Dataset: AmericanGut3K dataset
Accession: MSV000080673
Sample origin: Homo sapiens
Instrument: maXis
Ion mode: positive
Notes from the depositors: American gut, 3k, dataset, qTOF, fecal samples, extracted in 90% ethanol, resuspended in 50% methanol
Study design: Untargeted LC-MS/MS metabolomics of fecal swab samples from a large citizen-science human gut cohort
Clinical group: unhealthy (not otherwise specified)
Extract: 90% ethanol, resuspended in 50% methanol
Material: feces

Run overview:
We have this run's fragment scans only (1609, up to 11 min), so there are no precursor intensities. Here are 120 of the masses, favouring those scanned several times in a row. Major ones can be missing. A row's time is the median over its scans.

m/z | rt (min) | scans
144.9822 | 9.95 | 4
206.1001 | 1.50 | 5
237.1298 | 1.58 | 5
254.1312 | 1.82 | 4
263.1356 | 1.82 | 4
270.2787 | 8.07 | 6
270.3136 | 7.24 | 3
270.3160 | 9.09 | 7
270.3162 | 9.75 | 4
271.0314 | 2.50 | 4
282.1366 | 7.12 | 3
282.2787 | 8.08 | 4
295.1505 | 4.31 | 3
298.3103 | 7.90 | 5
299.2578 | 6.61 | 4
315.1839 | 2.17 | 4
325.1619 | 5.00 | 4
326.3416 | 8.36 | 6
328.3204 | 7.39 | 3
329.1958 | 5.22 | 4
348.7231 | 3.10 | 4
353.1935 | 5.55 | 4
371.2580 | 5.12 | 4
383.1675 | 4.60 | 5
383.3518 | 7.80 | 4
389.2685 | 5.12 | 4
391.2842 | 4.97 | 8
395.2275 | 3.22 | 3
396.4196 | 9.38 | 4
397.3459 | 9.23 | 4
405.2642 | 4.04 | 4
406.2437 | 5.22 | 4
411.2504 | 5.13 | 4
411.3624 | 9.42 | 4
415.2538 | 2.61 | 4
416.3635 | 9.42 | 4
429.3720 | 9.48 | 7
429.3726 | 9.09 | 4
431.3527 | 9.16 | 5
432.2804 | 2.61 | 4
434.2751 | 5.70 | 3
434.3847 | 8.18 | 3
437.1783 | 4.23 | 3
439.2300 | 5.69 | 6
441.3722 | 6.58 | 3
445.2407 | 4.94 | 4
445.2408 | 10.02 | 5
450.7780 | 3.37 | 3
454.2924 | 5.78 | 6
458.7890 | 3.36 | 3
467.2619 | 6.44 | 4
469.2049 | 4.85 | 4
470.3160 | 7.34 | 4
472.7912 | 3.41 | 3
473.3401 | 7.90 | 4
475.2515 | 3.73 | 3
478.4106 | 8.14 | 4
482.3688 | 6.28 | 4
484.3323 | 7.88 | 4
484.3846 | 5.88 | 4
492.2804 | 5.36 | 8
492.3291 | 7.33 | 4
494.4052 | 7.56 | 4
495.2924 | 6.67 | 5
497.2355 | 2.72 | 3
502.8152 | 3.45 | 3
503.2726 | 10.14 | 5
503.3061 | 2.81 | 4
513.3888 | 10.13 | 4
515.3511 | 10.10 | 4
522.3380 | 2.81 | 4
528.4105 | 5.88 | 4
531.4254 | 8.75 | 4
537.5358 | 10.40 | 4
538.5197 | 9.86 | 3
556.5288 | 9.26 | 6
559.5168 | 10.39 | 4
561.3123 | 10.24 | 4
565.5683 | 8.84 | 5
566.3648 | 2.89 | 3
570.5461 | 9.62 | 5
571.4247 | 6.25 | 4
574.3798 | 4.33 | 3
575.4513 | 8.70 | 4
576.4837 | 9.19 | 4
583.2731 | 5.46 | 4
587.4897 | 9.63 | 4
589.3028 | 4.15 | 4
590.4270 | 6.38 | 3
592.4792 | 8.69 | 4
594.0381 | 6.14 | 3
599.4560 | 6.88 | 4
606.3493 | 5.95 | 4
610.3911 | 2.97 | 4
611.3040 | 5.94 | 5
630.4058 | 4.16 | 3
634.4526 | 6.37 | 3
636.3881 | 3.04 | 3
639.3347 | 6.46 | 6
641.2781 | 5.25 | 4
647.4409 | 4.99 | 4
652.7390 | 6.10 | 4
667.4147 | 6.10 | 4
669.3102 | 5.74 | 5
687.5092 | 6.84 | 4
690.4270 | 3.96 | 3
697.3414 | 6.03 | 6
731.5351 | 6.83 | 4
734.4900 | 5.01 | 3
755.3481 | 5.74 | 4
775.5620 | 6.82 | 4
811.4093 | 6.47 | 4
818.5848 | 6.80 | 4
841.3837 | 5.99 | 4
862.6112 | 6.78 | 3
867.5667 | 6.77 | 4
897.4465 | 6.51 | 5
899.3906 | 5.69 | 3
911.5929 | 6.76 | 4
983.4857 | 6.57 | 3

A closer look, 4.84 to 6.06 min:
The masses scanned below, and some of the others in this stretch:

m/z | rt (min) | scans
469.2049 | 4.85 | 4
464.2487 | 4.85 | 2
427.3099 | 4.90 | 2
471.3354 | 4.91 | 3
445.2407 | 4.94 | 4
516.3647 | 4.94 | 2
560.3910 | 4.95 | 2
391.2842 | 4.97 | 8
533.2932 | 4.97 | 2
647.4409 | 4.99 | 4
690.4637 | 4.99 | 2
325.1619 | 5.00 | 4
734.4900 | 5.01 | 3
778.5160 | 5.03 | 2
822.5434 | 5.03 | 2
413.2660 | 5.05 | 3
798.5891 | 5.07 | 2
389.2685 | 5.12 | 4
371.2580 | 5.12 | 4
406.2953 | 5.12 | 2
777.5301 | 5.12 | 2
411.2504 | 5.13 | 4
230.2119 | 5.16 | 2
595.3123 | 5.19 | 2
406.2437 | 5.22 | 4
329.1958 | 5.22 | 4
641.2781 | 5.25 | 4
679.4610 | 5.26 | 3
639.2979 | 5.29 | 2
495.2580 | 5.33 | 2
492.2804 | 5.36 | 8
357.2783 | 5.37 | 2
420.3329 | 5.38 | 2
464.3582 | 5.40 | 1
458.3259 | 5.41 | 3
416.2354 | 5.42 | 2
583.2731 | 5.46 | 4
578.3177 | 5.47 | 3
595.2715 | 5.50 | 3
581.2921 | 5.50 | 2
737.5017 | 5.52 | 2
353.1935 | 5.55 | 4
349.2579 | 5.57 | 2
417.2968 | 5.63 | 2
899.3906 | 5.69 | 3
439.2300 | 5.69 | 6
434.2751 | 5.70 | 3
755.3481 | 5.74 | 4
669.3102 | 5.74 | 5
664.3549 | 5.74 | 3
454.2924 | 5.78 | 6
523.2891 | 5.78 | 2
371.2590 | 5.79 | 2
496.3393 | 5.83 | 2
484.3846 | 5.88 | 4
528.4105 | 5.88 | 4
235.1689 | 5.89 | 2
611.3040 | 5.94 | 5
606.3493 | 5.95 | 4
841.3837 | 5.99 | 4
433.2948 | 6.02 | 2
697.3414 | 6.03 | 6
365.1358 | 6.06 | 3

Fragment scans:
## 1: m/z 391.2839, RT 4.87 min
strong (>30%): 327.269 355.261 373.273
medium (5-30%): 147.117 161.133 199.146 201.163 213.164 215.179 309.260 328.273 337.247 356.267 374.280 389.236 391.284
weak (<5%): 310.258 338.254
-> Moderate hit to 12-Ketolithocholic acid, CC(CCC(=O)O)C1CCC2C3CCC4CC(O)CCC4(C)C3CC(=O)C12C; C24H38O4 as [M+H]+. The formula is firmer than the structure. Alternative with the same formula: 3a,7k-chenodeoxy-cholic-acid (CC(CCC(=O)O)C1CCC2C3C(=O)CC4CC(O)CCC4(C)C3CCC12C).
Peaks:
- m/z 391.284 C24H39O4+ precursor
- m/z 374.280 C24H38O3+•
- m/z 373.273 C24H37O3+ (loss of H2O)
- m/z 355.261 C24H35O2+ (loss of 2 H2O)
- m/z 327.269 C23H35O+ (loss of CH2O2 + H2O)
- m/z 215.179 C16H23+
- m/z 213.164 C16H21+
- m/z 201.163 C15H21+
- m/z 161.133 C12H17+

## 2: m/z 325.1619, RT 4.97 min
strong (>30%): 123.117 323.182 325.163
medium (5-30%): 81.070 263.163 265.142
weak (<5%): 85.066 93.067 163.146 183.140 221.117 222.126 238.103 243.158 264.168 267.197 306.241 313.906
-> Likely formula C15H26O6 ([M+Na]+, ion C15H26NaO6+). (p = 0.95).
Peaks:
- m/z 325.163 C15H26NaO6+ precursor
- m/z 263.163 C14H24NaO3+ (loss of CH2O3)
- m/z 221.117 C13H17O3+
- m/z 123.117 C9H15+
- m/z 81.070 C6H9+
Ranked candidates for C15H26O6 [M+Na]+:
- 2,2-bis(acetyloxymethyl)heptyl acetate, CCCCCC(COC(C)=O)(COC(C)=O)COC(C)=O: 8%
- (3,6-diacetyloxy-2,4-dimethylheptyl) acetate, CC(=O)OCC(C)C(OC(C)=O)C(C)CC(C)OC(C)=O: 8%
- other: 84%

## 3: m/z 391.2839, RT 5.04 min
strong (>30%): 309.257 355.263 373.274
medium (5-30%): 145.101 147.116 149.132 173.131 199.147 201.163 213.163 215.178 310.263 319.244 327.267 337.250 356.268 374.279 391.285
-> C24H38O4, seen as [M+H]+. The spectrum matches 12-Ketolithocholic acid, CC(CCC(=O)O)C1CCC2C3CCC4CC(O)CCC4(C)C3CC(=O)C12C (MSI level 2). No standard was run, so an isomer is possible.
Peaks:
- m/z 391.285 C24H39O4+ precursor
- m/z 373.274 C24H37O3+ (loss of H2O)
- m/z 355.263 C24H35O2+ (loss of 2 H2O)
- m/z 327.267 C23H35O+ (loss of CH2O2 + H2O)
- m/z 309.257 C23H33+
- m/z 215.178 C16H23+
- m/z 213.163 C16H21+
- m/z 201.163 C15H21+
- m/z 199.147 C15H19+
- m/z 149.132 C11H17+
- m/z 147.116 C11H15+
- m/z 145.101 C11H13+

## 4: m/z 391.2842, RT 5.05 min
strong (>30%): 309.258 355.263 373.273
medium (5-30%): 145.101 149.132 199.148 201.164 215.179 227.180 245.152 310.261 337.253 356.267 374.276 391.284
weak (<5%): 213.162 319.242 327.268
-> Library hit: 12-Ketolithocholic acid; C24H38O4; [M+H]+; CC(CCC(=O)O)C1CCC2C3CCC4CC(O)CCC4(C)C3CC(=O)C12C. No standard was run, so an isomer is possible. Class: Lipids and lipid-like molecules / Steroids and steroid derivatives.
Peaks:
- m/z 391.284 C24H39O4+ precursor
- m/z 373.273 C24H37O3+ (loss of H2O)
- m/z 355.263 C24H35O2+ (loss of 2 H2O)
- m/z 337.253 C24H33O+ (loss of 3 H2O)
- m/z 327.268 C23H35O+ (loss of CH2O2 + H2O)
- m/z 319.242 C24H31+
- m/z 309.258 C23H33+
- m/z 245.152 C16H21O2+
- m/z 227.180 C17H23+
- m/z 215.179 C16H23+
- m/z 213.162 C16H21+
- m/z 201.164 C15H21+
- m/z 199.148 C15H19+
- m/z 149.132 C11H17+
- m/z 145.101 C11H13+

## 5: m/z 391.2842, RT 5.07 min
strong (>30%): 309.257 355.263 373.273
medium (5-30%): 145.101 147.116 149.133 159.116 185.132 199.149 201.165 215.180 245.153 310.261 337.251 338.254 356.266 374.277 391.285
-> Level 2: 12-Ketolithocholic acid | C24H38O4 | [M+H]+ | CC(CCC(=O)O)C1CCC2C3CCC4CC(O)CCC4(C)C3CC(=O)C12C. Belongs to Lipids and lipid-like molecules / Steroids and steroid derivatives.
Peaks:
- m/z 391.285 C24H39O4+ precursor
- m/z 373.273 C24H37O3+ (loss of H2O)
- m/z 355.263 C24H35O2+ (loss of 2 H2O)
- m/z 337.251 C24H33O+ (loss of 3 H2O)
- m/z 309.257 C23H33+
- m/z 245.153 C16H21O2+
- m/z 215.180 C16H23+
- m/z 149.133 C11H17+
- m/z 145.101 C11H13+

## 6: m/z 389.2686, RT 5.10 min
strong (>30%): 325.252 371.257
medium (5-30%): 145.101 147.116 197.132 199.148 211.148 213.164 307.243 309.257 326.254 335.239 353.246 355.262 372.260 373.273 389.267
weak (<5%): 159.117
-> The ion is C24H37O4+. (p = 1.00).
Peaks:
- m/z 389.267 C24H37O4+ precursor
- m/z 371.257 C24H35O3+ (loss of H2O)
- m/z 353.246 C24H33O2+ (loss of 2 H2O)
- m/z 325.252 C23H33O+ (loss of CH2O2 + H2O)
- m/z 309.257 C23H33+ (loss of CH4O4)
- m/z 307.243 C23H31+
- m/z 213.164 C16H21+
- m/z 211.148 C16H19+
- m/z 199.148 C15H19+
- m/z 197.132 C15H17+
- m/z 159.117 C12H15+
- m/z 147.116 C11H15+
- m/z 145.101 C11H13+

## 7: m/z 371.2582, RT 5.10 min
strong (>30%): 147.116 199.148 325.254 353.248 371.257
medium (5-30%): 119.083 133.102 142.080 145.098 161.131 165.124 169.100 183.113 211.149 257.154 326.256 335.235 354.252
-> The ion is C24H35O3+. (p = 1.00). Class: Steroids and steroid derivatives. Possibly formed in the source.
Peaks:
- m/z 371.257 C24H35O3+ precursor
- m/z 353.248 C24H33O2+ (loss of H2O)
- m/z 335.235 C24H31O+ (loss of 2 H2O)
- m/z 325.254 C23H33O+ (loss of CH2O2)
- m/z 257.154 C17H21O2+
- m/z 199.148 C15H19+
- m/z 161.131 C12H17+
- m/z 147.116 C11H15+
- m/z 133.102 C10H13+

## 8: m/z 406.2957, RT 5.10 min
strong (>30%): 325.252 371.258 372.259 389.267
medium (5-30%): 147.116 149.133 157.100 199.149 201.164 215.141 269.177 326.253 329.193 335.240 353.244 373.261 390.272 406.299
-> Likely formula C24H36O4 ([M+NH4]+, ion C24H40NO4+). (p = 0.96). Class: Steroids and steroid derivatives.
Peaks:
- m/z 406.299 C24H40NO4+ precursor
- m/z 389.267 C24H37O4+ (loss of NH3)
- m/z 371.258 C24H35O3+ (loss of H2O + NH3)
- m/z 325.252 C23H33O+
- m/z 201.164 C15H21+
- m/z 157.100 C12H13+
- m/z 147.116 C11H15+
Ranked candidates for C24H36O4 [M+NH4]+:
- 3,12-Diketocholanic acid, CC(CCC(=O)O)C1CCC2C3CCC4CC(=O)CCC4(C)C3CC(=O)C12C: 40%
- 3,7-Diketocholanic acid, CC(CCC(=O)O)C1CCC2C3C(=O)CC4CC(=O)CCC4(C)C3CCC12C: 3%
- other: 57%

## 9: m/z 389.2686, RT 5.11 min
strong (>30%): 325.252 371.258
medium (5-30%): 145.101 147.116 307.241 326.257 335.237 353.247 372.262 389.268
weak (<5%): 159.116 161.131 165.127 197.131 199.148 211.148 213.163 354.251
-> Comes out with scan 8, and together they fit one molecule, C24H36O4, as [M+NH4]+ there and [M+H]+ here. So this ion is probably C24H37O4+.
Peaks:
- m/z 389.268 C24H37O4+ precursor
- m/z 371.258 C24H35O3+ (loss of H2O)
- m/z 353.247 C24H33O2+ (loss of 2 H2O)
- m/z 335.237 C24H31O+ (loss of 3 H2O)
- m/z 325.252 C23H33O+ (loss of CH2O2 + H2O)
- m/z 307.241 C23H31+
- m/z 213.163 C16H21+
- m/z 199.148 C15H19+
- m/z 147.116 C11H15+
- m/z 145.101 C11H13+

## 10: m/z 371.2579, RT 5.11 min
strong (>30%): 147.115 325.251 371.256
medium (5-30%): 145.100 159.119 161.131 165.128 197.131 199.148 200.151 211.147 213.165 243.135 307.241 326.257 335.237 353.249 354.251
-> Appears at about the same time as scan 8, and the two masses fit one molecule, C24H36O4, as [M+NH4]+ there and [M+H-H2O]+ here. The ion is then C24H35O3+.
Peaks:
- m/z 371.256 C24H35O3+ precursor
- m/z 353.249 C24H33O2+ (loss of H2O)
- m/z 335.237 C24H31O+ (loss of 2 H2O)
- m/z 325.251 C23H33O+ (loss of CH2O2)
- m/z 307.241 C23H31+ (loss of CH2O2 + H2O)
- m/z 211.147 C16H19+
- m/z 199.148 C15H19+
- m/z 197.131 C15H17+
- m/z 165.128 C11H17O+
- m/z 161.131 C12H17+
- m/z 145.100 C11H13+

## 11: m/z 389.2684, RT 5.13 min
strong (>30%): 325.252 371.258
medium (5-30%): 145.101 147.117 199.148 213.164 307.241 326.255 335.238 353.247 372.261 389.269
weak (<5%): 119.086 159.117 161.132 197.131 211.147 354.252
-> Appears at about the same time as scan 8, and the two masses fit one molecule, C24H36O4, as [M+NH4]+ there and [M+H]+ here. The ion is then C24H37O4+.
Peaks:
- m/z 389.269 C24H37O4+ precursor
- m/z 371.258 C24H35O3+ (loss of H2O)
- m/z 353.247 C24H33O2+ (loss of 2 H2O)
- m/z 335.238 C24H31O+ (loss of 3 H2O)
- m/z 325.252 C23H33O+ (loss of CH2O2 + H2O)
- m/z 307.241 C23H31+
- m/z 213.164 C16H21+
- m/z 199.148 C15H19+
- m/z 147.117 C11H15+
- m/z 145.101 C11H13+

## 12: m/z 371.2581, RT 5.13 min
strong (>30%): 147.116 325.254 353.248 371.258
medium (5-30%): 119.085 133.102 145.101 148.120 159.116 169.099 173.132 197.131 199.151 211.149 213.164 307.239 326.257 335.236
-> Appears at about the same time as scan 8, and the two masses fit one molecule, C24H36O4, as [M+NH4]+ there and [M+H-H2O]+ here. That would make the ion C24H35O3+.
Peaks:
- m/z 371.258 C24H35O3+ precursor
- m/z 353.248 C24H33O2+ (loss of H2O)
- m/z 335.236 C24H31O+ (loss of 2 H2O)
- m/z 325.254 C23H33O+ (loss of CH2O2)
- m/z 307.239 C23H31+ (loss of CH2O2 + H2O)
- m/z 213.164 C16H21+
- m/z 197.131 C15H17+
- m/z 173.132 C13H17+
- m/z 159.116 C12H15+
- m/z 147.116 C11H15+
- m/z 145.101 C11H13+
- m/z 133.102 C10H13+
- m/z 119.085 C9H11+

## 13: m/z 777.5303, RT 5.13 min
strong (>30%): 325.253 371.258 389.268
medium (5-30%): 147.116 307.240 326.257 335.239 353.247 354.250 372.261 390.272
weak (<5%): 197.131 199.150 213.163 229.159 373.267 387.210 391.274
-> Comes out with scan 8, and together they fit one molecule, C24H36O4, as [M+NH4]+ there and [2M+H]+ here. That would make the ion C48H73O8+.
Peaks:
- m/z 389.268 C24H37O4+
- m/z 371.258 C24H35O3+
- m/z 353.247 C24H33O2+
- m/z 325.253 C23H33O+
- m/z 307.240 C23H31+
- m/z 213.163 C16H21+
- m/z 147.116 C11H15+

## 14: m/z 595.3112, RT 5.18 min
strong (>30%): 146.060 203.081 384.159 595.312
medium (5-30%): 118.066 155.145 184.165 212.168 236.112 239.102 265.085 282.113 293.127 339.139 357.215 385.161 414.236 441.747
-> Low-mass fragments fit 118.066 C8H8N+.

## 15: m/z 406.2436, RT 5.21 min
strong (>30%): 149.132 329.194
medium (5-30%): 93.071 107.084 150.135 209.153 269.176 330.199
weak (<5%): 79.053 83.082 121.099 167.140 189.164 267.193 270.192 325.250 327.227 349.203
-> Likely formula C19H32O8 ([M+NH4]+, ion C19H36NO8+). (p = 0.97). Class: Carboxylic acids and derivatives.
Peaks:
- m/z 329.194 C17H29O6+ (loss of C2H7NO2)
- m/z 269.176 C18H23NO+•
- m/z 267.193 C16H27O3+
- m/z 209.153 C13H21O2+
- m/z 149.132 C11H17+
- m/z 79.053 C6H7+

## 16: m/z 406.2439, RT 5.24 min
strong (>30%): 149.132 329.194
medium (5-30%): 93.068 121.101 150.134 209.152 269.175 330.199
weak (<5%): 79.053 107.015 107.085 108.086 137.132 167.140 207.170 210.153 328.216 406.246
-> Likely formula C19H32O8 ([M+NH4]+, ion C19H36NO8+). (p = 0.98). Class: Carboxylic acids and derivatives.
Peaks:
- m/z 406.246 C19H36NO8+ precursor
- m/z 329.194 C17H29O6+ (loss of C2H7NO2)
- m/z 269.175 C15H25O4+
- m/z 209.152 C13H21O2+
- m/z 149.132 C11H17+
- m/z 121.101 C9H13+
- m/z 107.085 C8H11+

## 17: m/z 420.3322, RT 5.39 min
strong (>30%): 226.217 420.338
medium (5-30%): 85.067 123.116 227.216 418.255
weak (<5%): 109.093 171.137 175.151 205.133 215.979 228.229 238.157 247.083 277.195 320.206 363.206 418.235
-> Low-mass fragments fit 123.116 C9H15+. Formula candidates: C22H46NO6+ 0.17.

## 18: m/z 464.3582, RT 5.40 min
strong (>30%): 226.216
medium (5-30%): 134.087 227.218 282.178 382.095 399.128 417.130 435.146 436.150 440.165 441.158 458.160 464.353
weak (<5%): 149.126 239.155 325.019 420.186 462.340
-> Best ion formula, uncertain: C24H50NO7+. (p = 0.63).
Peaks:
- m/z 464.353 C24H50NO7+ precursor
- m/z 226.216 C14H28NO+
Ranked candidates for C24H49NO7 [M+H]+:
- CCCCCCCCCCCC(=O)NCCOCCOCCOCCOCCOCCO: 14%
- other: 86%

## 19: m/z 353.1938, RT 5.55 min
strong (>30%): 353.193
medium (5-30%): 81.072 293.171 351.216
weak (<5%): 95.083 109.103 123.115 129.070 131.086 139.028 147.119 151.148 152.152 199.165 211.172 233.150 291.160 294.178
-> Likely formula C17H30O6 ([M+Na]+, ion C17H30NaO6+). (p = 0.94).
Peaks:
- m/z 353.193 C17H30NaO6+ precursor
- m/z 293.171 C15H26NaO4+ (loss of C2H4O2)
- m/z 233.150 C13H22NaO2+
- m/z 151.148 C11H19+
- m/z 131.086 C10H11+
- m/z 129.070 C10H9+
Ranked candidates for C17H30O6 [M+Na]+:
- (3,7-diacetyloxy-2,8-dimethylnonan-5-yl) acetate, CC(=O)OC(CC(OC(C)=O)C(C)C)CC(OC(C)=O)C(C)C: 11%
- 2,2-bis(acetyloxymethyl)nonyl acetate, CCCCCCCC(COC(C)=O)(COC(C)=O)COC(C)=O: 11%
- other: 78%

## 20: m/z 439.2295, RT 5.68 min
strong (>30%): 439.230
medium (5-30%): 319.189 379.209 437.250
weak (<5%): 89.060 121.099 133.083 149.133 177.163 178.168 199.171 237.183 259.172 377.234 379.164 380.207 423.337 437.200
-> Likely formula C21H36O8 ([M+Na]+, ion C21H36NaO8+). (p = 0.94). Class: Carboxylic acids and derivatives.
Peaks:
- m/z 439.230 C21H36NaO8+ precursor
- m/z 379.209 C19H32NaO6+ (loss of C2H4O2)
- m/z 237.183 C13H26NaO2+
- m/z 177.163 C13H21+
- m/z 149.133 C11H17+
- m/z 89.060 C4H9O2+

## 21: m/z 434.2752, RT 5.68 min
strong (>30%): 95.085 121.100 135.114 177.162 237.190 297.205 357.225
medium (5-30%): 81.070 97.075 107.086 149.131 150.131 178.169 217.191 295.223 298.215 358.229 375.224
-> Comes out with scan 20, and together they fit one molecule, C21H36O8, as [M+Na]+ there and [M+NH4]+ here. The ion is then C21H40NO8+.
Peaks:
- m/z 357.225 C19H33O6+ (loss of C2H7NO2)
- m/z 298.215 C20H28NO+
- m/z 297.205 C17H29O4+
- m/z 177.162 C13H21+
- m/z 121.100 C9H13+
- m/z 95.085 C7H11+
- m/z 81.070 C6H9+
Ranked candidates for C21H36O8 [M+NH4]+:
- [7-acetyloxy-4,4-bis(3-acetyloxypropyl)heptyl] acetate, CC(=O)OCCCC(CCCOC(C)=O)(CCCOC(C)=O)CCCOC(C)=O: 7%
- [(2S,3S,4R)-2,3,4-triacetyloxytridecyl] acetate, CCCCCCCCCC(OC(C)=O)C(OC(C)=O)C(COC(C)=O)OC(C)=O: 5%
- other: 88%

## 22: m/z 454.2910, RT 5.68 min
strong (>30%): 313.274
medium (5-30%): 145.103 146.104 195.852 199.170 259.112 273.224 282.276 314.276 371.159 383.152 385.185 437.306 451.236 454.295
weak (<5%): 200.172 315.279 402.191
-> lysophosphatidylethanolamine; LPE 16:0; C21H44NO7P; [M+H]+.
Peaks:
- m/z 454.295 C21H45NO7P+ precursor
- m/z 313.274 C19H37O3+
- m/z 199.170 C12H23O2+

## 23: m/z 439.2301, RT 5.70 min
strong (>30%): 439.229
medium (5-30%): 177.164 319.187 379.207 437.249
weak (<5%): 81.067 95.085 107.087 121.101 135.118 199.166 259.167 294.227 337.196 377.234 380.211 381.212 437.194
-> Likely formula C21H36O8 ([M+Na]+, ion C21H36NaO8+). (p = 0.97). Class: Carboxylic acids and derivatives.
Peaks:
- m/z 439.229 C21H36NaO8+ precursor
- m/z 379.207 C19H32NaO6+ (loss of C2H4O2)
- m/z 337.196 C17H30NaO5+
- m/z 319.187 C17H28NaO4+
- m/z 259.167 C15H24NaO2+
- m/z 177.164 C13H21+
- m/z 121.101 C9H13+
- m/z 95.085 C7H11+

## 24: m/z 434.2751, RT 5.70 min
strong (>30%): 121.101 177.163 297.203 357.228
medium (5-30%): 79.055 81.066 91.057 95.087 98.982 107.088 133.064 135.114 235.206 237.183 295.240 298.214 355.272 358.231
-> Appears at about the same time as scan 20, and together they fit one molecule, C21H36O8, as [M+Na]+ there and [M+NH4]+ here. That would make the ion C21H40NO8+.
Peaks:
- m/z 357.228 C19H33O6+ (loss of C2H7NO2)
- m/z 298.214 C20H28NO+
- m/z 237.183 C15H25O2+
- m/z 235.206 C16H27O+
- m/z 177.163 C13H21+
- m/z 133.064 C9H9O+
- m/z 121.101 C9H13+

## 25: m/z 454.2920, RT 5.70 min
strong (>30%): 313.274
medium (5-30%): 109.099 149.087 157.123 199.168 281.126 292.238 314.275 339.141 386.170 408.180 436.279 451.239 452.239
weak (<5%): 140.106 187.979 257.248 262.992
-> Fragments are those of a lysophosphatidylethanolamine. Mass fits LPE 16:0, C21H44NO7P, as [M+H]+.
Peaks:
- m/z 436.279 C21H43NO6P+ (loss of H2O)
- m/z 313.274 C19H37O3+
- m/z 257.248 C16H33O2+
- m/z 199.168 C12H23O2+
- m/z 140.106 C8H14NO+

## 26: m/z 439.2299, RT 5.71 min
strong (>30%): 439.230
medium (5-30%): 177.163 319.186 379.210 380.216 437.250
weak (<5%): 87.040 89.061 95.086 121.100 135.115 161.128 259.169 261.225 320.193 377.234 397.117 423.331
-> Likely formula C21H36O8 ([M+Na]+, ion C21H36NaO8+). (p = 0.95).
Peaks:
- m/z 439.230 C21H36NaO8+ precursor
- m/z 319.186 C17H28NaO4+
- m/z 177.163 C13H21+
- m/z 95.086 C7H11+

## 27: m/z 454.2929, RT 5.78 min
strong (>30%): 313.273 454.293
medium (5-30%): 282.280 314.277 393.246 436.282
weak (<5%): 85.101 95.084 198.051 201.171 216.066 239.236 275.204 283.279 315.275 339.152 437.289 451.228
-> Level 3: LPE 16:0 | C21H44NO7P | [M+H]+.
Peaks:
- m/z 454.293 C21H45NO7P+ precursor
- m/z 436.282 C21H43NO6P+ (loss of H2O)
- m/z 313.273 C19H37O3+
- m/z 282.280 C18H36NO+

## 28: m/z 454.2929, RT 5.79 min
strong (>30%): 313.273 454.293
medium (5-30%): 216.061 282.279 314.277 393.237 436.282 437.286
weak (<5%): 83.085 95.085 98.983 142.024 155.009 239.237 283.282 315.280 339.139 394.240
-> Level 3: LPE 16:0 | C21H44NO7P | [M+H]+.
Peaks:
- m/z 454.293 C21H45NO7P+ precursor
- m/z 436.282 C21H43NO6P+ (loss of H2O)
- m/z 393.237 C19H38O6P+ (loss of C2H7NO)
- m/z 313.273 C19H37O3+
- m/z 282.279 C18H36NO+

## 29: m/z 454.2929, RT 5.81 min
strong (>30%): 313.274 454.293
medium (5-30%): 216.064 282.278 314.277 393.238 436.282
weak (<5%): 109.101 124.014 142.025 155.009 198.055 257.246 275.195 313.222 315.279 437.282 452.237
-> Level 3: LPE 16:0 | C21H44NO7P | [M+H]+. Branching and the place of the chain on the backbone are not determined.
Peaks:
- m/z 454.293 C21H45NO7P+ precursor
- m/z 436.282 C21H43NO6P+ (loss of H2O)
- m/z 393.238 C19H38O6P+ (loss of C2H7NO)
- m/z 313.274 C19H37O3+
- m/z 282.278 C18H36NO+

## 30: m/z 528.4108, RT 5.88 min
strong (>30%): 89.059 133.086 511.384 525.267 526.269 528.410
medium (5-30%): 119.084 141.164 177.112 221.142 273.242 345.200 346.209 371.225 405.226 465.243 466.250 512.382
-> Likely formula C26H54O9 ([M+NH4]+, ion C26H58NO9+). (p = 0.97). Class: Organooxygen compounds.
Peaks:
- m/z 528.410 C26H58NO9+ precursor
- m/z 511.384 C26H55O9+ (loss of NH3)
- m/z 371.225 C16H35O9+
- m/z 273.242 C16H33O3+
- m/z 221.142 C13H19NO2+•
- m/z 177.112 C8H17O4+
- m/z 141.164 C10H21+
- m/z 133.086 C6H13O3+
- m/z 89.059 C4H9O2+
Ranked candidates for C26H54O9 [M+NH4]+:
- CCCCCCCCCCOCCOCCOCCOCCOCCOCCOCCOCCO: 45%
- CC(C)CCCCCCCOCCOCCOCCOCCOCCOCCOCCOCCO: 5%
- CCCCCC(CCC)COCCOCCOCCOCCOCCOCCOCCOCCO: 4%
- other: 46%

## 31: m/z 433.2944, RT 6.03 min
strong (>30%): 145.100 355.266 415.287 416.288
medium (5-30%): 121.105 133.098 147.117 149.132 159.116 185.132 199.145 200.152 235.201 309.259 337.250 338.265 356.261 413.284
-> Best ion formula, uncertain: C26H41O5+. This scan alone may not settle the call.

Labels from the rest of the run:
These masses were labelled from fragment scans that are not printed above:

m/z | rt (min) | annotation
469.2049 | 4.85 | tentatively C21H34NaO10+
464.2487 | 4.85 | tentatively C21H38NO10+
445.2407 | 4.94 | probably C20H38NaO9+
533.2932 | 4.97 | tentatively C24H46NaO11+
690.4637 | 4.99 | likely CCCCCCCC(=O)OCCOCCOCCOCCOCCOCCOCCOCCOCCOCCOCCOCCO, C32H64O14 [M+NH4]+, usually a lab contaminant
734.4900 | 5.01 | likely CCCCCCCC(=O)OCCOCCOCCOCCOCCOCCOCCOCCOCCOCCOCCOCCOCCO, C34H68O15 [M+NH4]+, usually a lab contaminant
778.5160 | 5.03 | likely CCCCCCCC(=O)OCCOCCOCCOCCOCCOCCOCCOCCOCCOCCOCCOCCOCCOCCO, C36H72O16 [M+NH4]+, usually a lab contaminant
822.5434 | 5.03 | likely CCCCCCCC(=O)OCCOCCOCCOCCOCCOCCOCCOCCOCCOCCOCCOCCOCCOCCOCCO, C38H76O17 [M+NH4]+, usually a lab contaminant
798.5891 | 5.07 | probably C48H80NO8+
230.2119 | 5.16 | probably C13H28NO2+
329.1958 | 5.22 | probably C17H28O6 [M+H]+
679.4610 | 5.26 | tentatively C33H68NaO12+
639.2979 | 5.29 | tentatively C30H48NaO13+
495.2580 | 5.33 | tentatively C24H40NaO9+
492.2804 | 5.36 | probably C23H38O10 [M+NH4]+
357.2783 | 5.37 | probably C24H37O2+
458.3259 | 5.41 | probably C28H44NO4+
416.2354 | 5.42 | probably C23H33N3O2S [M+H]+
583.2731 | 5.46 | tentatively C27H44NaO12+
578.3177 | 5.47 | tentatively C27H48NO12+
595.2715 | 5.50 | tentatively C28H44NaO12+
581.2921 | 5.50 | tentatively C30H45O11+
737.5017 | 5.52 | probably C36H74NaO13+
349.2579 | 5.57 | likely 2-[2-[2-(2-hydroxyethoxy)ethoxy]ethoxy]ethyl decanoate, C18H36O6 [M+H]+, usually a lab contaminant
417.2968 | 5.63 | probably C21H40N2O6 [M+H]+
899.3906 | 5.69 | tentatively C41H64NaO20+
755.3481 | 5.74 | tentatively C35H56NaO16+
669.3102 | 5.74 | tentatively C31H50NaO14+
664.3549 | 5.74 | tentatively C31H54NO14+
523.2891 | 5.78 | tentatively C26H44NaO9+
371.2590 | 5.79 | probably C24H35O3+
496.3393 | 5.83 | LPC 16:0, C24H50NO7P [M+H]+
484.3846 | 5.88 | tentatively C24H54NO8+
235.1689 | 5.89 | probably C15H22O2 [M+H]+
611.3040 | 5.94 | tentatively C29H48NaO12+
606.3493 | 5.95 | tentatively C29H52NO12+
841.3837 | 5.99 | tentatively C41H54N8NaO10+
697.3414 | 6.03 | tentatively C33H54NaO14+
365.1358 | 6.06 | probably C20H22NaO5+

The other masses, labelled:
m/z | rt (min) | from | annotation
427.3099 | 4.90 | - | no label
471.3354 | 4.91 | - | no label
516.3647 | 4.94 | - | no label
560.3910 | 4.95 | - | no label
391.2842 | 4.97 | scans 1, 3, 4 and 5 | putatively 12-Ketolithocholic acid, C24H38O4 [M+H]+
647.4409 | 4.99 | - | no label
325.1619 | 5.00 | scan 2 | probably C15H26O6 [M+Na]+
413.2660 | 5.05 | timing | probably [M+Na]+ of the molecule that gives 391.2842 (putatively 12-Ketolithocholic acid)
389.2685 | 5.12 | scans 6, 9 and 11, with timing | probably [M+H]+ of the molecule that gives 406.2953 (C24H36O4)
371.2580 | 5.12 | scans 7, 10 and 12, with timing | probably [M+H-H2O]+ of the molecule that gives 406.2953 (C24H36O4)
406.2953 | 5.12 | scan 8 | probably C24H36O4 [M+NH4]+
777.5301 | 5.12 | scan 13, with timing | probably [2M+H]+ of the molecule that gives 406.2953 (C24H36O4)
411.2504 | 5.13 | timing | probably [M+Na]+ of the molecule that gives 406.2953 (C24H36O4)
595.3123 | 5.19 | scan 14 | no label
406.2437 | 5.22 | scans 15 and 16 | probably C19H32O8 [M+NH4]+
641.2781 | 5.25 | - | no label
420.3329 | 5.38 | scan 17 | no label
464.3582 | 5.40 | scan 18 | tentatively C24H50NO7+
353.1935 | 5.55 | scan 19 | probably C17H30O6 [M+Na]+
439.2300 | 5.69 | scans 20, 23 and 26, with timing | probably [M+Na]+ of the molecule that gives 434.2751 (C21H36O8)
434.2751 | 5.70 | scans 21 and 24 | probably C21H36O8 [M+NH4]+
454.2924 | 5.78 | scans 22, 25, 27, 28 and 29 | LPE 16:0, C21H44NO7P [M+H]+
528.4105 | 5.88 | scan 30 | probably C26H54O9 [M+NH4]+
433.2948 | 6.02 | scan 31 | tentatively C26H41O5+

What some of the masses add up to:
- At 4.97 min, 2 masses probably come from one molecule, putatively 12-Ketolithocholic acid (C24H38O4): 391.2842 [M+H]+ and 413.2660 [M+Na]+.
- At 5.12 min, 5 masses probably come from one molecule, C24H36O4: 406.2953 [M+NH4]+, 389.2685 [M+H]+, 411.2504 [M+Na]+, 371.2580 [M+H-H2O]+ and 777.5301 [2M+H]+.
- At 5.70 min, 2 masses probably come from one molecule, C21H36O8: 434.2751 [M+NH4]+ and 439.2300 [M+Na]+.